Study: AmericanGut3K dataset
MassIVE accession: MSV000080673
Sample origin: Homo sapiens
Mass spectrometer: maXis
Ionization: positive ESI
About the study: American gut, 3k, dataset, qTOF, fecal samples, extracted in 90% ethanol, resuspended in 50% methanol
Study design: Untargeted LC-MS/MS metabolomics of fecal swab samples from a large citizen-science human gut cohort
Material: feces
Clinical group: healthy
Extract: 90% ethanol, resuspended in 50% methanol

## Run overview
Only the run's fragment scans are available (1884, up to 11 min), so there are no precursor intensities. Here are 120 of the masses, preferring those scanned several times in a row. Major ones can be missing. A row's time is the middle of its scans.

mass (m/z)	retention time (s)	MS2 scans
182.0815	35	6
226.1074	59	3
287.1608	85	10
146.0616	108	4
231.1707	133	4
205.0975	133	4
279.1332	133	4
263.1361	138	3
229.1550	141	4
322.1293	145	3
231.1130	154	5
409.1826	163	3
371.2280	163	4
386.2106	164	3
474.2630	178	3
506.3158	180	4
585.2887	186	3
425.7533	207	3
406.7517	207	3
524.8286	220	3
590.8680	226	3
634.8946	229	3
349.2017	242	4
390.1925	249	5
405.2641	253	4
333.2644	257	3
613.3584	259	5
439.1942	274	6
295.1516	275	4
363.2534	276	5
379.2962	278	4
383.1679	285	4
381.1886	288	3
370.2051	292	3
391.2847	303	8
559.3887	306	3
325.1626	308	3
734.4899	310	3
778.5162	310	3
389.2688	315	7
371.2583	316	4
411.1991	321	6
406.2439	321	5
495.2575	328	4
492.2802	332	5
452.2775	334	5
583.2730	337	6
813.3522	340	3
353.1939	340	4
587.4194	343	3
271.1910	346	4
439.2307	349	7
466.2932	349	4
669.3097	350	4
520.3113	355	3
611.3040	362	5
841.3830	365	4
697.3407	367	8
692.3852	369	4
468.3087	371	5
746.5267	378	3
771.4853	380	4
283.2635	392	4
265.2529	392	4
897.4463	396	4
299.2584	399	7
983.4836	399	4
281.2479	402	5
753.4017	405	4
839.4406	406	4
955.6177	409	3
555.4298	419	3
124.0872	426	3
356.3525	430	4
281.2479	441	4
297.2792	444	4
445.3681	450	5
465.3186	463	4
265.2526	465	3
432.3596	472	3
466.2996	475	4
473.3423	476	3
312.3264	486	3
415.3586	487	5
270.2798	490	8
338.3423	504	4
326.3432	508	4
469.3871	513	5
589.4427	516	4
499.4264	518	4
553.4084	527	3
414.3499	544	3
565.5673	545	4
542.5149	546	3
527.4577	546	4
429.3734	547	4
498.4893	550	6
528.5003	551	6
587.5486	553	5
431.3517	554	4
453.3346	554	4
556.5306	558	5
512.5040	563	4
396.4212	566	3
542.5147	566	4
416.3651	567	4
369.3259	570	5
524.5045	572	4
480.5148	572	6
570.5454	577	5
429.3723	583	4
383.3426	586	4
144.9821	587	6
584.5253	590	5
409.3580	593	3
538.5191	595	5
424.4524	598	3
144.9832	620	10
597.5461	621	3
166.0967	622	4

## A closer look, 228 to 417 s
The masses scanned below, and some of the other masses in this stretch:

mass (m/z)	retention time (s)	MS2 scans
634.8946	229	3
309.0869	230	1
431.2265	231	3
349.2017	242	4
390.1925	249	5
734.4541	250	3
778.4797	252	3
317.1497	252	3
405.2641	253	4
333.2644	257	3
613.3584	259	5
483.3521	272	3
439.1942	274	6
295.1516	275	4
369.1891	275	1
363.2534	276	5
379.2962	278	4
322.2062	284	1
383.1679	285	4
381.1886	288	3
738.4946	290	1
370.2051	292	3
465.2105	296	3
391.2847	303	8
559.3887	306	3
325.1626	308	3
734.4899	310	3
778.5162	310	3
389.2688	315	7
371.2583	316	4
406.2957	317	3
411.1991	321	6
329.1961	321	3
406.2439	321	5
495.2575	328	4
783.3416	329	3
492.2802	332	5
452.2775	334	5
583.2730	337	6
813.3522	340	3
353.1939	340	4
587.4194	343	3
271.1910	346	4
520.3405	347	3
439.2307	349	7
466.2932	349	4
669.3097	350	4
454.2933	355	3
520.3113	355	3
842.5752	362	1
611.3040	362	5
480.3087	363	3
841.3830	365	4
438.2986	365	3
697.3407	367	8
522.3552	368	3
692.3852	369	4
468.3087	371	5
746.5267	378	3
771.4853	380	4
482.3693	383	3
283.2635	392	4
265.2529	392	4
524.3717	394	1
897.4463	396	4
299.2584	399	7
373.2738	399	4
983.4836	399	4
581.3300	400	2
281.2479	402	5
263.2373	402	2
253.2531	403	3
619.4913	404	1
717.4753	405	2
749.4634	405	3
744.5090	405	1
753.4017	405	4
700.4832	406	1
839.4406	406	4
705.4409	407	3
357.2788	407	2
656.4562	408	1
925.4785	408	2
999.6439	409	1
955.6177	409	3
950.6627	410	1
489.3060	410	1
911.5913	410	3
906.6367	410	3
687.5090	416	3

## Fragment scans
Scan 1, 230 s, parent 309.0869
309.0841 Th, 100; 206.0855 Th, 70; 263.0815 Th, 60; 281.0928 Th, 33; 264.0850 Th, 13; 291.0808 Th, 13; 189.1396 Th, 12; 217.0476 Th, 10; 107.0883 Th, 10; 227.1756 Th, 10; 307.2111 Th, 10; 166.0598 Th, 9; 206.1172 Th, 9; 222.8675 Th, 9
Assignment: Mass differences fit CO to 281.0928, CH2O2 to 263.0815.

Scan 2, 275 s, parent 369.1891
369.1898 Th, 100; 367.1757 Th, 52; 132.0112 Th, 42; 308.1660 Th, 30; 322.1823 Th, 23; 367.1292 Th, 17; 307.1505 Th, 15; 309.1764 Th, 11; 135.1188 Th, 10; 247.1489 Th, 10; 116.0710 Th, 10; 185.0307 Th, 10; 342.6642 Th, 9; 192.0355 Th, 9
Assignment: Fragments with one fitting formula: 116.0710 C5H10NO2+.

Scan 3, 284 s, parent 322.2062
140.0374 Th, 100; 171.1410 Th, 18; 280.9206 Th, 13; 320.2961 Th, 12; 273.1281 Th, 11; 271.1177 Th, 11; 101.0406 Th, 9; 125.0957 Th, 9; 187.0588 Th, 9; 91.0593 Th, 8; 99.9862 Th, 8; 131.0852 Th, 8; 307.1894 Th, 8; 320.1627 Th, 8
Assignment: Ion C15H32NO4S+, likely [M+H]+ of C15H31NO4S; structure open. A better scan would help confirm this. (p = 0.71).
Ranked candidates for C15H31NO4S [M+H]+: 2-[dodecanoyl(methyl)amino]ethanesulfonic acid, CCCCCCCCCCCC(=O)N(C)CCS(=O)(=O)O: 0.14; 3-(dodecanoylamino)propane-1-sulfonic acid, CCCCCCCCCCCC(=O)NCCCS(=O)(=O)O: 0.06; none of these: 0.80
Peak assignments: 99.9862 C3H2NOS+; 125.0957 C8H13O+; 131.0852 C10H11+; 140.0374 C3H10NO3S+

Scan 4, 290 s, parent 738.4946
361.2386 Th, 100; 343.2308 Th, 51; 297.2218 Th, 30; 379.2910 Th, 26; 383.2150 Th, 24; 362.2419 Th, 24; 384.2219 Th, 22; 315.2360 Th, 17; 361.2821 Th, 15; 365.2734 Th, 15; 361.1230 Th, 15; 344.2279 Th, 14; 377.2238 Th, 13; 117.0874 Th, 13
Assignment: Tentative composition C44H68NO8+. This ion alone may not settle the call. (p = 0.74).
Peak assignments: 297.2218 C21H29O+; 343.2308 C25H29N+•; 361.1230 C26H17O2+; 361.2386 C22H33O4+; 365.2734 C25H35NO+•

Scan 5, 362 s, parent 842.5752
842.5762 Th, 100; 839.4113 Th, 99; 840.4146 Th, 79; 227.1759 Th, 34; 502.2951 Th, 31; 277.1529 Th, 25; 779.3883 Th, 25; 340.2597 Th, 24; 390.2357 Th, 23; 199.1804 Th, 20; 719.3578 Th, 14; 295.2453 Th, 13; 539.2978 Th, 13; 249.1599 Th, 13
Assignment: Composition C45H76N7O8+; not identified further. A better scan would help confirm this.

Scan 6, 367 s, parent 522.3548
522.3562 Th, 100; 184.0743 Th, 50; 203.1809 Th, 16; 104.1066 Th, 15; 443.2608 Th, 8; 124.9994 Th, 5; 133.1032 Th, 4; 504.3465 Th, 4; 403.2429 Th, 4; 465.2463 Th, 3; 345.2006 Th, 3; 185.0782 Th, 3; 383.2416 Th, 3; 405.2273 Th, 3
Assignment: LPC 18:1, C26H52NO7P, [M+H]+; lysophosphatidylcholine by its class-specific fragments.
Peak assignments: 104.1066 C5H14NO+; 124.9994 C2H6O4P+; 184.0743 C5H15NO4P+; 203.1809 C15H23+; 504.3465 C26H51NO6P+ (H2O lost); 522.3562 C26H53NO7P+ (precursor)

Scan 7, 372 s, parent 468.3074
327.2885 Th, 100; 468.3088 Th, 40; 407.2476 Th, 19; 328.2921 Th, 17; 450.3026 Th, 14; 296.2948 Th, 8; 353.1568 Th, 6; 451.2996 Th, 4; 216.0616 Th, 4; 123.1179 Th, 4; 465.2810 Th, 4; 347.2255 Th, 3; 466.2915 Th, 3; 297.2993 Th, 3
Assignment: LPE 17:0, C22H46NO7P, [M+H]+; lysophosphatidylethanolamine by its class-specific fragments. Branching and the place of the chain on the backbone are not determined.
Peak assignments: 296.2948 C19H38NO+; 468.3088 C22H47NO7P+ (precursor)

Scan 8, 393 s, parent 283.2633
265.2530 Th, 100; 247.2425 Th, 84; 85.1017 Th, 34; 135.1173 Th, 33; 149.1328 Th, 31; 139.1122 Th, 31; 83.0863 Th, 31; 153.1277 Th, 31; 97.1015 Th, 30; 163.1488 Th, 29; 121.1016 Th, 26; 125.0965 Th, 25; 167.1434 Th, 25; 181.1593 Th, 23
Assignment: Composition C18H35O2+; not identified further. (p = 1.00).
Peak assignments: 83.0863 C6H11+; 85.1017 C6H13+; 97.1015 C7H13+; 121.1016 C9H13+; 125.0965 C8H13O+; 135.1173 C10H15+; 139.1122 C9H15O+; 149.1328 C11H17+; 153.1277 C10H17O+; 167.1434 C11H19O+; 181.1593 C12H21O+; 247.2425 C18H31+ (2 H2O lost); 265.2530 C18H33O+ (H2O lost)

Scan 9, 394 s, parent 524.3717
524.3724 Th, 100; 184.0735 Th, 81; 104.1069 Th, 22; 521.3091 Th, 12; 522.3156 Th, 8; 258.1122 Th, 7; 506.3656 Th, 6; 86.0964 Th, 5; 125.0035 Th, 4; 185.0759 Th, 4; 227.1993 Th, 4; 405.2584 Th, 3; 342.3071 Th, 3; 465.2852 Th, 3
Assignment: Lipid: LPC 18:0 (C26H54NO7P, [M+H]+).
Peak assignments: 86.0964 C5H12N+; 104.1069 C5H14NO+; 184.0735 C5H15NO4P+; 524.3724 C26H55NO7P+ (precursor)

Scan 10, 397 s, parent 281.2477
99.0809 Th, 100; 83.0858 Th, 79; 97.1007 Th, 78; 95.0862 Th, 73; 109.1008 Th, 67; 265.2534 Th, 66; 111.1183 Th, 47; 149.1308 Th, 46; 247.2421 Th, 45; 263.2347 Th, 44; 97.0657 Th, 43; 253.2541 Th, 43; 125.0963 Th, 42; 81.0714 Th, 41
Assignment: Composition C18H33O2+; not identified further. (p = 1.00).
Peak assignments: 83.0858 C6H11+; 95.0862 C7H11+; 97.0657 C6H9O+; 97.1007 C7H13+; 99.0809 C6H11O+; 109.1008 C8H13+; 125.0963 C8H13O+; 253.2541 C17H33O+ (CO lost)

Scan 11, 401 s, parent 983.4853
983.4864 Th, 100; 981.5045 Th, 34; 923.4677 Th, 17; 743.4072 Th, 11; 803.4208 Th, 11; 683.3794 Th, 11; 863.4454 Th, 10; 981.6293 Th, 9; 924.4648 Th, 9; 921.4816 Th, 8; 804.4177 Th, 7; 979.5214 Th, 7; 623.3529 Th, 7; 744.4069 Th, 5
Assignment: Tentative composition C47H76NaO20+. A better scan would help confirm this. (p = 0.79).
Peak assignments: 683.3794 C37H56NaO10+; 744.4069 C39H61NaO12+•; 803.4208 C41H64NaO14+; 804.4177 C39H64O17+•; 863.4454 C45H67O16+; 921.4816 C46H74NaO17+ (CH2O3 lost); 923.4677 C47H71O18+; 983.4864 C47H76NaO20+ (precursor)

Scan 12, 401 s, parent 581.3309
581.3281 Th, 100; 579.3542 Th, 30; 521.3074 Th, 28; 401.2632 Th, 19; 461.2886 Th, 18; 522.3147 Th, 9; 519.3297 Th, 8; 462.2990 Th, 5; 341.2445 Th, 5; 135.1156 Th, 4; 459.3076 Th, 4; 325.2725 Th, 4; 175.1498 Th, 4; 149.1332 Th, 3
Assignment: Fragments with one fitting formula: 149.1332 C11H17+.

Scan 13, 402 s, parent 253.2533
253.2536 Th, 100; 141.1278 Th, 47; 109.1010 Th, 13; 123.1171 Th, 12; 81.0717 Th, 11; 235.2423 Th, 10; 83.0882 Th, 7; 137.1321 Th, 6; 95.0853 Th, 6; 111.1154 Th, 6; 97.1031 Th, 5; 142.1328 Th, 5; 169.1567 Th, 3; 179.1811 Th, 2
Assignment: Composition C17H33O+; not identified further. A better scan would help confirm this. (p = 0.95).
Ranked candidates for C17H32O [M+H]+: heptadec-8-en-2-one, CCCCCCCCC=CCCCCCC(C)=O: 0.16; heptadec-9-en-2-one, CCCCCCCC=CCCCCCCC(C)=O: 0.05; heptadec-7-en-2-one, CCCCCCCCCC=CCCCCC(C)=O: 0.04; heptadec-10-en-2-one, CCCCCCC=CCCCCCCCC(C)=O: 0.03; heptadec-6-en-2-one, CCCCCCCCCCC=CCCCC(C)=O: 0.03; none of these: 0.69
Peak assignments: 95.0853 C7H11+; 109.1010 C8H13+; 123.1171 C9H15+; 137.1321 C10H17+; 141.1278 C9H17O+; 235.2423 C17H31+ (H2O lost); 253.2536 C17H33O+ (precursor)

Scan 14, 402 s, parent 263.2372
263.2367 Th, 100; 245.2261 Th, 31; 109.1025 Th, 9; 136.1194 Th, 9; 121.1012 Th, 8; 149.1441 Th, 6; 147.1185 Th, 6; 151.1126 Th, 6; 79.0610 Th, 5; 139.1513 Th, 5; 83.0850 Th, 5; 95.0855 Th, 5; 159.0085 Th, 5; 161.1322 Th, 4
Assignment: Composition C18H31O+; not identified further.

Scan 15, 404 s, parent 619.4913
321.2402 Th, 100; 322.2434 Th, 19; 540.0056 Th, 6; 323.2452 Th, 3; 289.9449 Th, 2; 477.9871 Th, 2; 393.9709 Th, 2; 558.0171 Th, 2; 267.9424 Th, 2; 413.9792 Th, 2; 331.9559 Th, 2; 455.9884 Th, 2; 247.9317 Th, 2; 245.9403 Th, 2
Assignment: Composition C36H68NaO6+; not identified further. (p = 0.90).
Peak assignments: 321.2402 C18H34NaO3+

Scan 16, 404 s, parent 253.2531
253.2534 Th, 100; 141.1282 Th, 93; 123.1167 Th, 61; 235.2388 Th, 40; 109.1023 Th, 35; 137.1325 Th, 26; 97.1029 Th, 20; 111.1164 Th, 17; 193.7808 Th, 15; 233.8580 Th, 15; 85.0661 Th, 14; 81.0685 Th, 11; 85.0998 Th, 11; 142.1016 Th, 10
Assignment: Ion C17H33O+, likely [M+H]+ of C17H32O; structure open. A better scan would help confirm this. (p = 0.72).
Peak assignments: 109.1023 C8H13+; 111.1164 C8H15+; 123.1167 C9H15+; 137.1325 C10H17+; 141.1282 C9H17O+; 253.2534 C17H33O+ (precursor)

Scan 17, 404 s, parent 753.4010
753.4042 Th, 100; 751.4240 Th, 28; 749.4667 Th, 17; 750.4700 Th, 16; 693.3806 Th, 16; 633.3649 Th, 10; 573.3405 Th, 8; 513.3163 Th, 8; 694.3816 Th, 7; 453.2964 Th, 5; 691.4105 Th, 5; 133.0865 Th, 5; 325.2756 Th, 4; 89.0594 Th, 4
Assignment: Mass differences fit C2H4O2 to 693.3806. Fragments with one fitting formula: 133.0865 C6H13O3+, 89.0594 C4H9O2+.

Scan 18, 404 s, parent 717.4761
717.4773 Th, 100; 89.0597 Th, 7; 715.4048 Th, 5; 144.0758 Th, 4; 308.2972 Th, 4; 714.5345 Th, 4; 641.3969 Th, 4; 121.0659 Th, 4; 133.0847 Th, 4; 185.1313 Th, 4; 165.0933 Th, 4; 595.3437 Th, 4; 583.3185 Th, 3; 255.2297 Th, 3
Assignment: Tentative composition C38H69O12+. A better scan would help confirm this.

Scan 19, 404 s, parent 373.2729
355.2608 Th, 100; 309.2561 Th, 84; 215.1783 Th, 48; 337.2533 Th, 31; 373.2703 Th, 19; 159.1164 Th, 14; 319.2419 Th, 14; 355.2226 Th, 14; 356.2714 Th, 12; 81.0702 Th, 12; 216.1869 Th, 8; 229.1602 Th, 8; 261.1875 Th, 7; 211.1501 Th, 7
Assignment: Composition C24H37O3+; not identified further. A better scan would help confirm this.

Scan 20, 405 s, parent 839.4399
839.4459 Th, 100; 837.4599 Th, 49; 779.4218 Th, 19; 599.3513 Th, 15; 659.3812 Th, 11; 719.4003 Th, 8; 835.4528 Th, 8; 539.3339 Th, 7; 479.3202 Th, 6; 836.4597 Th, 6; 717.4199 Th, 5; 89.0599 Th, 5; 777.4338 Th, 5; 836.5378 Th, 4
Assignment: Tentative composition C41H68NaO16+. A better scan would help confirm this.

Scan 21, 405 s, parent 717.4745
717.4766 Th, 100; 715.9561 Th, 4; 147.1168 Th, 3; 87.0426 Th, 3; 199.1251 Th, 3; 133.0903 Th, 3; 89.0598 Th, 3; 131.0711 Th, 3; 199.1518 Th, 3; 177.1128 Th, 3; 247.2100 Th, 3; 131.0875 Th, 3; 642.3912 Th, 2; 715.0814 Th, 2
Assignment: Tentative composition C36H70NaO12+. This spectrum alone may not be enough to confirm it.

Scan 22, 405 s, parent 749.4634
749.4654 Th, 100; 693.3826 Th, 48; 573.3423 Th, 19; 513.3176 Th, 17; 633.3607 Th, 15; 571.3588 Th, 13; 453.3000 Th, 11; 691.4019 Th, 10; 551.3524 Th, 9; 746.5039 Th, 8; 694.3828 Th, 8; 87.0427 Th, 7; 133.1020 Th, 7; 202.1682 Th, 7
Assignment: Tentative composition C36H70NaO14+. This ion alone may not settle the call.

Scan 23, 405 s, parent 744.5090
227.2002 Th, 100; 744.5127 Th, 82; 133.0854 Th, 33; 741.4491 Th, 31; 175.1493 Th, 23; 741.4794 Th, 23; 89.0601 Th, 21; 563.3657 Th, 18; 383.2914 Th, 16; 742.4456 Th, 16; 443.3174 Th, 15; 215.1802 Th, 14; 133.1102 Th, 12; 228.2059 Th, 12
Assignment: [M+NH4]+ of C36H70O14; a weak lead is CCCCCCCCCCCC(=O)OCCOCCOCCOCCOCCOCCOCCOCCOCCOCCOCCOC(C)=O or something close to it. (p = 0.66). Class: Fatty Acyls. A better scan would help confirm this.
Peak assignments: 89.0601 C4H9O2+; 133.0854 C6H13O3+; 175.1493 C13H19+; 215.1802 C16H23+; 227.2002 C14H27O2+; 744.5127 C36H74NO14+ (precursor)

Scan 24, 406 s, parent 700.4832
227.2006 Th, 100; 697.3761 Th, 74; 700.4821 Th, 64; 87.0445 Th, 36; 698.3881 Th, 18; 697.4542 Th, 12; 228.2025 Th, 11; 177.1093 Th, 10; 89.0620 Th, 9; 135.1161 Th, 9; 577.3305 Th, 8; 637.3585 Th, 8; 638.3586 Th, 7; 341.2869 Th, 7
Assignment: [M+NH4]+ of C34H66O13; a weak lead is CCCCCCCCCCCC(=O)OCCOCCOCCOCCOCCOCCOCCOCCOCCOCCOC(C)=O or something close to it. A better scan would help confirm this. (p = 0.68).
Peak assignments: 87.0445 C4H7O2+; 227.2006 C14H27O2+; 700.4821 C34H70NO13+ (precursor)

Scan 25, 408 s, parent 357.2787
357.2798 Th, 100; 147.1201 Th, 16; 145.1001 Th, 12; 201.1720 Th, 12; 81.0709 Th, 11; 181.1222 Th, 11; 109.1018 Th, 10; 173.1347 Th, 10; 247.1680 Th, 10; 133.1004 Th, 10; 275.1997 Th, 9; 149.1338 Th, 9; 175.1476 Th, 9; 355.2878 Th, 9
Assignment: Composition C24H37O2+; not identified further.

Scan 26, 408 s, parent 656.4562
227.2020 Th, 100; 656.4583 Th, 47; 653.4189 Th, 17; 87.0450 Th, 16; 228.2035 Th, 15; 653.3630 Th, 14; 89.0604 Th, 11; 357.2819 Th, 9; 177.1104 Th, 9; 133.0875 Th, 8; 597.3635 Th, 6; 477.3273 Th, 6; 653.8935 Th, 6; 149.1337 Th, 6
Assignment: Likely CCCCCCCCCCCC(=O)OCCOCCOCCOCCOCCOCCOCCOCCOCCOC(C)=O or a close isomer (C32H62O12, [M+NH4]+). (p = 0.74). Class: Fatty Acyls. A better scan would help confirm this.
Peak assignments: 87.0450 C4H7O2+; 89.0604 C4H9O2+; 149.1337 C11H17+; 227.2020 C14H27O2+; 656.4583 C32H66NO12+ (precursor)

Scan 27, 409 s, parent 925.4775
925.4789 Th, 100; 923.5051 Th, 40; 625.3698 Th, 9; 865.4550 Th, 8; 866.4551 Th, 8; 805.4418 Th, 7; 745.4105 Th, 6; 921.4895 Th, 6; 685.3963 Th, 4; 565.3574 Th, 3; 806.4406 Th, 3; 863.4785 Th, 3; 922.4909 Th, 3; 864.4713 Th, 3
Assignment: Tentative composition C45H74NaO18+. A better scan would help confirm this.

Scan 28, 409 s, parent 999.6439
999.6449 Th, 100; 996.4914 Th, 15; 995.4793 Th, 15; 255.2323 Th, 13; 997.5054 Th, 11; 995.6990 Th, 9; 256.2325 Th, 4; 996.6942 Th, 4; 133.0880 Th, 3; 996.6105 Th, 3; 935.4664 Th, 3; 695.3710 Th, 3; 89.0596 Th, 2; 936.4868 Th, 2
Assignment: Tentative composition C48H96NaO19+. This ion alone may not settle the call.

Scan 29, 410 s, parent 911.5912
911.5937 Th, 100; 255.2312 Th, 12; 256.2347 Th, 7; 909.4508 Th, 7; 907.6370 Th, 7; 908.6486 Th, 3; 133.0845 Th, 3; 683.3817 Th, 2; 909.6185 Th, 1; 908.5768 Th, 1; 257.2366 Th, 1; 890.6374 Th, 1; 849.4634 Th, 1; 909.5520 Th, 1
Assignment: Composition C44H88NaO17+; not identified further. This ion alone may not settle the call.

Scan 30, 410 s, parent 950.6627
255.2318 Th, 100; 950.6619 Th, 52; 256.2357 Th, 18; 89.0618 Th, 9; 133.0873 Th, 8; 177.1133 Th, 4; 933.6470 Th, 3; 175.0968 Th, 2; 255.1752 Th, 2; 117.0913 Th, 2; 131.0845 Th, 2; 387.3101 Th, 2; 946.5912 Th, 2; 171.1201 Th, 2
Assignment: Likely CCCCCCCCCCCCCC(=O)OCCOCCOCCOCCOCCOCCOCCOCCOCCOCCOCCOCCOCCOCCOCCOCCO or a close isomer (C46H92O18, [M+NH4]+). (p = 0.72). Class: Fatty Acyls.
Peak assignments: 255.2318 C16H31O2+; 950.6619 C46H96NO18+ (precursor)

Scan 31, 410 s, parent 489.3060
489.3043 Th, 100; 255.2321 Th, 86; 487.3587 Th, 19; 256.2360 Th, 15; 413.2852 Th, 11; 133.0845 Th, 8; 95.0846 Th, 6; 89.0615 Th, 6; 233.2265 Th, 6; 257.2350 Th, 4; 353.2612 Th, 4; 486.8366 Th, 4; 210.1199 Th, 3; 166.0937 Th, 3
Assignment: Tentative composition C25H45O9+. This spectrum alone may not be enough to confirm it. (p = 0.74).
Peak assignments: 233.2265 C17H29+; 255.2321 C16H31O2+; 489.3043 C25H45O9+ (precursor)

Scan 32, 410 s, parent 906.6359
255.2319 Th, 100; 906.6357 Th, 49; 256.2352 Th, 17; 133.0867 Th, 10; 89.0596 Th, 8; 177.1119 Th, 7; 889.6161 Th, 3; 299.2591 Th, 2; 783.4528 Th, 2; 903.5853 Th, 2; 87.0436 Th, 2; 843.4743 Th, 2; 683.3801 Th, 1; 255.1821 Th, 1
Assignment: Likely CCCCCCCCCCCCCC(=O)OCCOCCOCCOCCOCCOCCOCCOCCOCCOCCOCCOCCOCCOCCOCCO or a close isomer (C44H88O17, [M+NH4]+). (p = 0.78).
Peak assignments: 89.0596 C4H9O2+; 133.0867 C6H13O3+; 177.1119 C8H17O4+; 255.2319 C16H31O2+; 906.6357 C44H92NO17+ (precursor)

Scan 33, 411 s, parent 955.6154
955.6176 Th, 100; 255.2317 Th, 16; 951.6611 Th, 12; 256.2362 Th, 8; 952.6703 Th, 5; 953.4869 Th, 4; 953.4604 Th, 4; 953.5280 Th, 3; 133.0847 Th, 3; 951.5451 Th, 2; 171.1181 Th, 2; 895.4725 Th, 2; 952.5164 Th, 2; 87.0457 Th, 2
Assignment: Appears at about the same time as scan 30, and the two masses fit one molecule, C46H92O18, as [M+NH4]+ there and [M+Na]+ here. So this ion is probably C46H92NaO18+.

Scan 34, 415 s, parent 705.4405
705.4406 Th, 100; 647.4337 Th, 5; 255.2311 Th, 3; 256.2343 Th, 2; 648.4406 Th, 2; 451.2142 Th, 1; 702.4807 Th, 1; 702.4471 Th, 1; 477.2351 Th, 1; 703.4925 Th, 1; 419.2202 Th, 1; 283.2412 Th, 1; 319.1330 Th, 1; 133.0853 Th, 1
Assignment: Comes out with scan 24, and the two masses fit one molecule, C34H66O13, as [M+NH4]+ there and [M+Na]+ here. The ion is then C34H66NaO13+.

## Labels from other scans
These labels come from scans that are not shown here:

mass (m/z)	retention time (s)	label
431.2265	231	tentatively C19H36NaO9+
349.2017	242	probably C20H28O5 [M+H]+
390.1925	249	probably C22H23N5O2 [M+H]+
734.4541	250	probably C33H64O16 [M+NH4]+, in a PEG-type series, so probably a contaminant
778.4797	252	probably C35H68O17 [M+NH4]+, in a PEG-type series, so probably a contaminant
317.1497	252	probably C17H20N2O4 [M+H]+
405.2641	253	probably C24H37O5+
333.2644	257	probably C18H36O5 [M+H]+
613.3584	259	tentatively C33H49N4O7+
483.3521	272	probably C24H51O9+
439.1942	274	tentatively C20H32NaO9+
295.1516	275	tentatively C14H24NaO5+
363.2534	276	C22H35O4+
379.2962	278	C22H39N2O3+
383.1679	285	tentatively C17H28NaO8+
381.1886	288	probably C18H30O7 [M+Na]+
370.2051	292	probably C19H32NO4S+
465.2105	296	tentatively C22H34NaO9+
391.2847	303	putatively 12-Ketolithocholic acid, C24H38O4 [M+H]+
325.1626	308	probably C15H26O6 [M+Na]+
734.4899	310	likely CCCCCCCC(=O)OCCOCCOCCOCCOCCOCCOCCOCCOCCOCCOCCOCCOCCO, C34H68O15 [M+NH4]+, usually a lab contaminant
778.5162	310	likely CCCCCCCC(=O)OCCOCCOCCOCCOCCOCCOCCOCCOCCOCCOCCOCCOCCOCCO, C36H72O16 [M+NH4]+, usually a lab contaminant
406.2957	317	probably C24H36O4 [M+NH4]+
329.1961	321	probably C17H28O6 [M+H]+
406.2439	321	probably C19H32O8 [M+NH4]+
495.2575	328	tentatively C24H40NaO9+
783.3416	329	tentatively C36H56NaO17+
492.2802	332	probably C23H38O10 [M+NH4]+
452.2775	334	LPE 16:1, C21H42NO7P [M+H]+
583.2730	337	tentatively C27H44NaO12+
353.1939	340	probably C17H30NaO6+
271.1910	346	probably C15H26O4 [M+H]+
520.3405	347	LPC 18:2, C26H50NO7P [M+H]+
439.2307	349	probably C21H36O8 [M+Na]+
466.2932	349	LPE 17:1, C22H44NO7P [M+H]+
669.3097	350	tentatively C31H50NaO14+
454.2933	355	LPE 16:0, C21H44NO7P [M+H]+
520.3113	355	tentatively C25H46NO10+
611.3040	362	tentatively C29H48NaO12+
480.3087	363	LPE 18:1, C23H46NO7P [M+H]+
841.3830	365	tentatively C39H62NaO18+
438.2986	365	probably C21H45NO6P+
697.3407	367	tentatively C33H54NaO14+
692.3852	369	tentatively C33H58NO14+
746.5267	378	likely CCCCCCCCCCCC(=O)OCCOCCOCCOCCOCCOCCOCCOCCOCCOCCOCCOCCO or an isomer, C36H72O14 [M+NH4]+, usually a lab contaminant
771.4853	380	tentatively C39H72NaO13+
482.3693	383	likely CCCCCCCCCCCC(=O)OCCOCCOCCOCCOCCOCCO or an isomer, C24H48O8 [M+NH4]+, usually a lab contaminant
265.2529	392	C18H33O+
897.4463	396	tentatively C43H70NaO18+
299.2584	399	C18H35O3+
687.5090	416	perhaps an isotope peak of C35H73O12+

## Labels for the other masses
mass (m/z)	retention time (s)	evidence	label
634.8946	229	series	likely a PEG-type polymer or detergent, one of a series with steps of C2H4O
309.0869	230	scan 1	unknown
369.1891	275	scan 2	unknown
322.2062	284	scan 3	probably C15H31NO4S [M+H]+
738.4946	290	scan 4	tentatively C44H68NO8+
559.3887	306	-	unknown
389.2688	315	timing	probably [M+H]+ of the molecule that gives 406.2957 (C24H36O4)
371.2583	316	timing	probably [M+H-H2O]+ of the molecule that gives 406.2957 (C24H36O4)
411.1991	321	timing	probably [M+Na]+ of the molecule that gives 406.2439 (C19H32O8)
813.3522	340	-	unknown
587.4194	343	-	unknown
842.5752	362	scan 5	probably C45H76N7O8+
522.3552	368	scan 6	LPC 18:1, C26H52NO7P [M+H]+
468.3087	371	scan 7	LPE 17:0, C22H46NO7P [M+H]+
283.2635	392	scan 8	C18H35O2+
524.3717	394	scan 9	LPC 18:0, C26H54NO7P [M+H]+
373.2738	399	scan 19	probably C24H37O3+
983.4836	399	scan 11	tentatively C47H76NaO20+
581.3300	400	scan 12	unknown
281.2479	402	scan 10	C18H33O2+
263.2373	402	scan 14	probably C18H31O+
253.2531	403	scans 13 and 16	probably C17H32O [M+H]+
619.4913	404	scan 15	C36H68NaO6+
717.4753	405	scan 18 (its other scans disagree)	tentatively C38H69O12+
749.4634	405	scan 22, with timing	probably [M+Na]+ of the molecule that gives 744.5090 (C36H70O14), usually a lab contaminant
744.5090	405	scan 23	tentatively CCCCCCCCCCCC(=O)OCCOCCOCCOCCOCCOCCOCCOCCOCCOCCOCCOC(C)=O or an isomer, C36H70O14 [M+NH4]+, usually a lab contaminant
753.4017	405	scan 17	unknown
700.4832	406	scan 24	tentatively CCCCCCCCCCCC(=O)OCCOCCOCCOCCOCCOCCOCCOCCOCCOCCOC(C)=O or an isomer, C34H66O13 [M+NH4]+, usually a lab contaminant
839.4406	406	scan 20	tentatively C41H68NaO16+
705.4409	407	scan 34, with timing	probably [M+Na]+ of the molecule that gives 700.4832 (C34H66O13), usually a lab contaminant
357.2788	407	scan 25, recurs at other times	probably C24H37O2+ (perhaps background, or a peak's tail)
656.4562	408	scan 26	likely CCCCCCCCCCCC(=O)OCCOCCOCCOCCOCCOCCOCCOCCOCCOC(C)=O or an isomer, C32H62O12 [M+NH4]+, usually a lab contaminant
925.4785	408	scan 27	tentatively C45H74NaO18+
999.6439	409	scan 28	tentatively C48H96NaO19+
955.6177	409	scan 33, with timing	probably [M+Na]+ of the molecule that gives 950.6627 (C46H92O18), usually a lab contaminant
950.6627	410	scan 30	likely CCCCCCCCCCCCCC(=O)OCCOCCOCCOCCOCCOCCOCCOCCOCCOCCOCCOCCOCCOCCOCCOCCO or an isomer, C46H92O18 [M+NH4]+, usually a lab contaminant
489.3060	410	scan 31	tentatively C25H45O9+
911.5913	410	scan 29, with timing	probably [M+Na]+ of the molecule that gives 906.6367 (C44H88O17), usually a lab contaminant
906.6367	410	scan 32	likely CCCCCCCCCCCCCC(=O)OCCOCCOCCOCCOCCOCCOCCOCCOCCOCCOCCOCCOCCOCCOCCO or an isomer, C44H88O17 [M+NH4]+, usually a lab contaminant

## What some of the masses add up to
- At 317 s, 3 masses probably come from one molecule, C24H36O4: 406.2957 [M+NH4]+, 389.2688 [M+H]+ and 371.2583 [M+H-H2O]+.
- At 321 s, 2 masses probably come from one molecule, C19H32O8: 406.2439 [M+NH4]+ and 411.1991 [M+Na]+.
- At 405 s, 2 masses probably come from one molecule, tentatively CCCCCCCCCCCC(=O)OCCOCCOCCOCCOCCOCCOCCOCCOCCOCCOCCOC(C)=O or an isomer (C36H70O14), usually a lab contaminant: 744.5090 [M+NH4]+ and 749.4634 [M+Na]+.
- At 406 s, 2 masses probably come from one molecule, tentatively CCCCCCCCCCCC(=O)OCCOCCOCCOCCOCCOCCOCCOCCOCCOCCOC(C)=O or an isomer (C34H66O13), usually a lab contaminant: 700.4832 [M+NH4]+ and 705.4409 [M+Na]+.
- At 410 s, 2 masses probably come from one molecule, likely CCCCCCCCCCCCCC(=O)OCCOCCOCCOCCOCCOCCOCCOCCOCCOCCOCCOCCOCCOCCOCCOCCO or an isomer (C46H92O18), usually a lab contaminant: 950.6627 [M+NH4]+ and 955.6177 [M+Na]+.
- At 410 s, 2 masses probably come from one molecule, likely CCCCCCCCCCCCCC(=O)OCCOCCOCCOCCOCCOCCOCCOCCOCCOCCOCCOCCOCCOCCOCCO or an isomer (C44H88O17), usually a lab contaminant: 906.6367 [M+NH4]+ and 911.5913 [M+Na]+.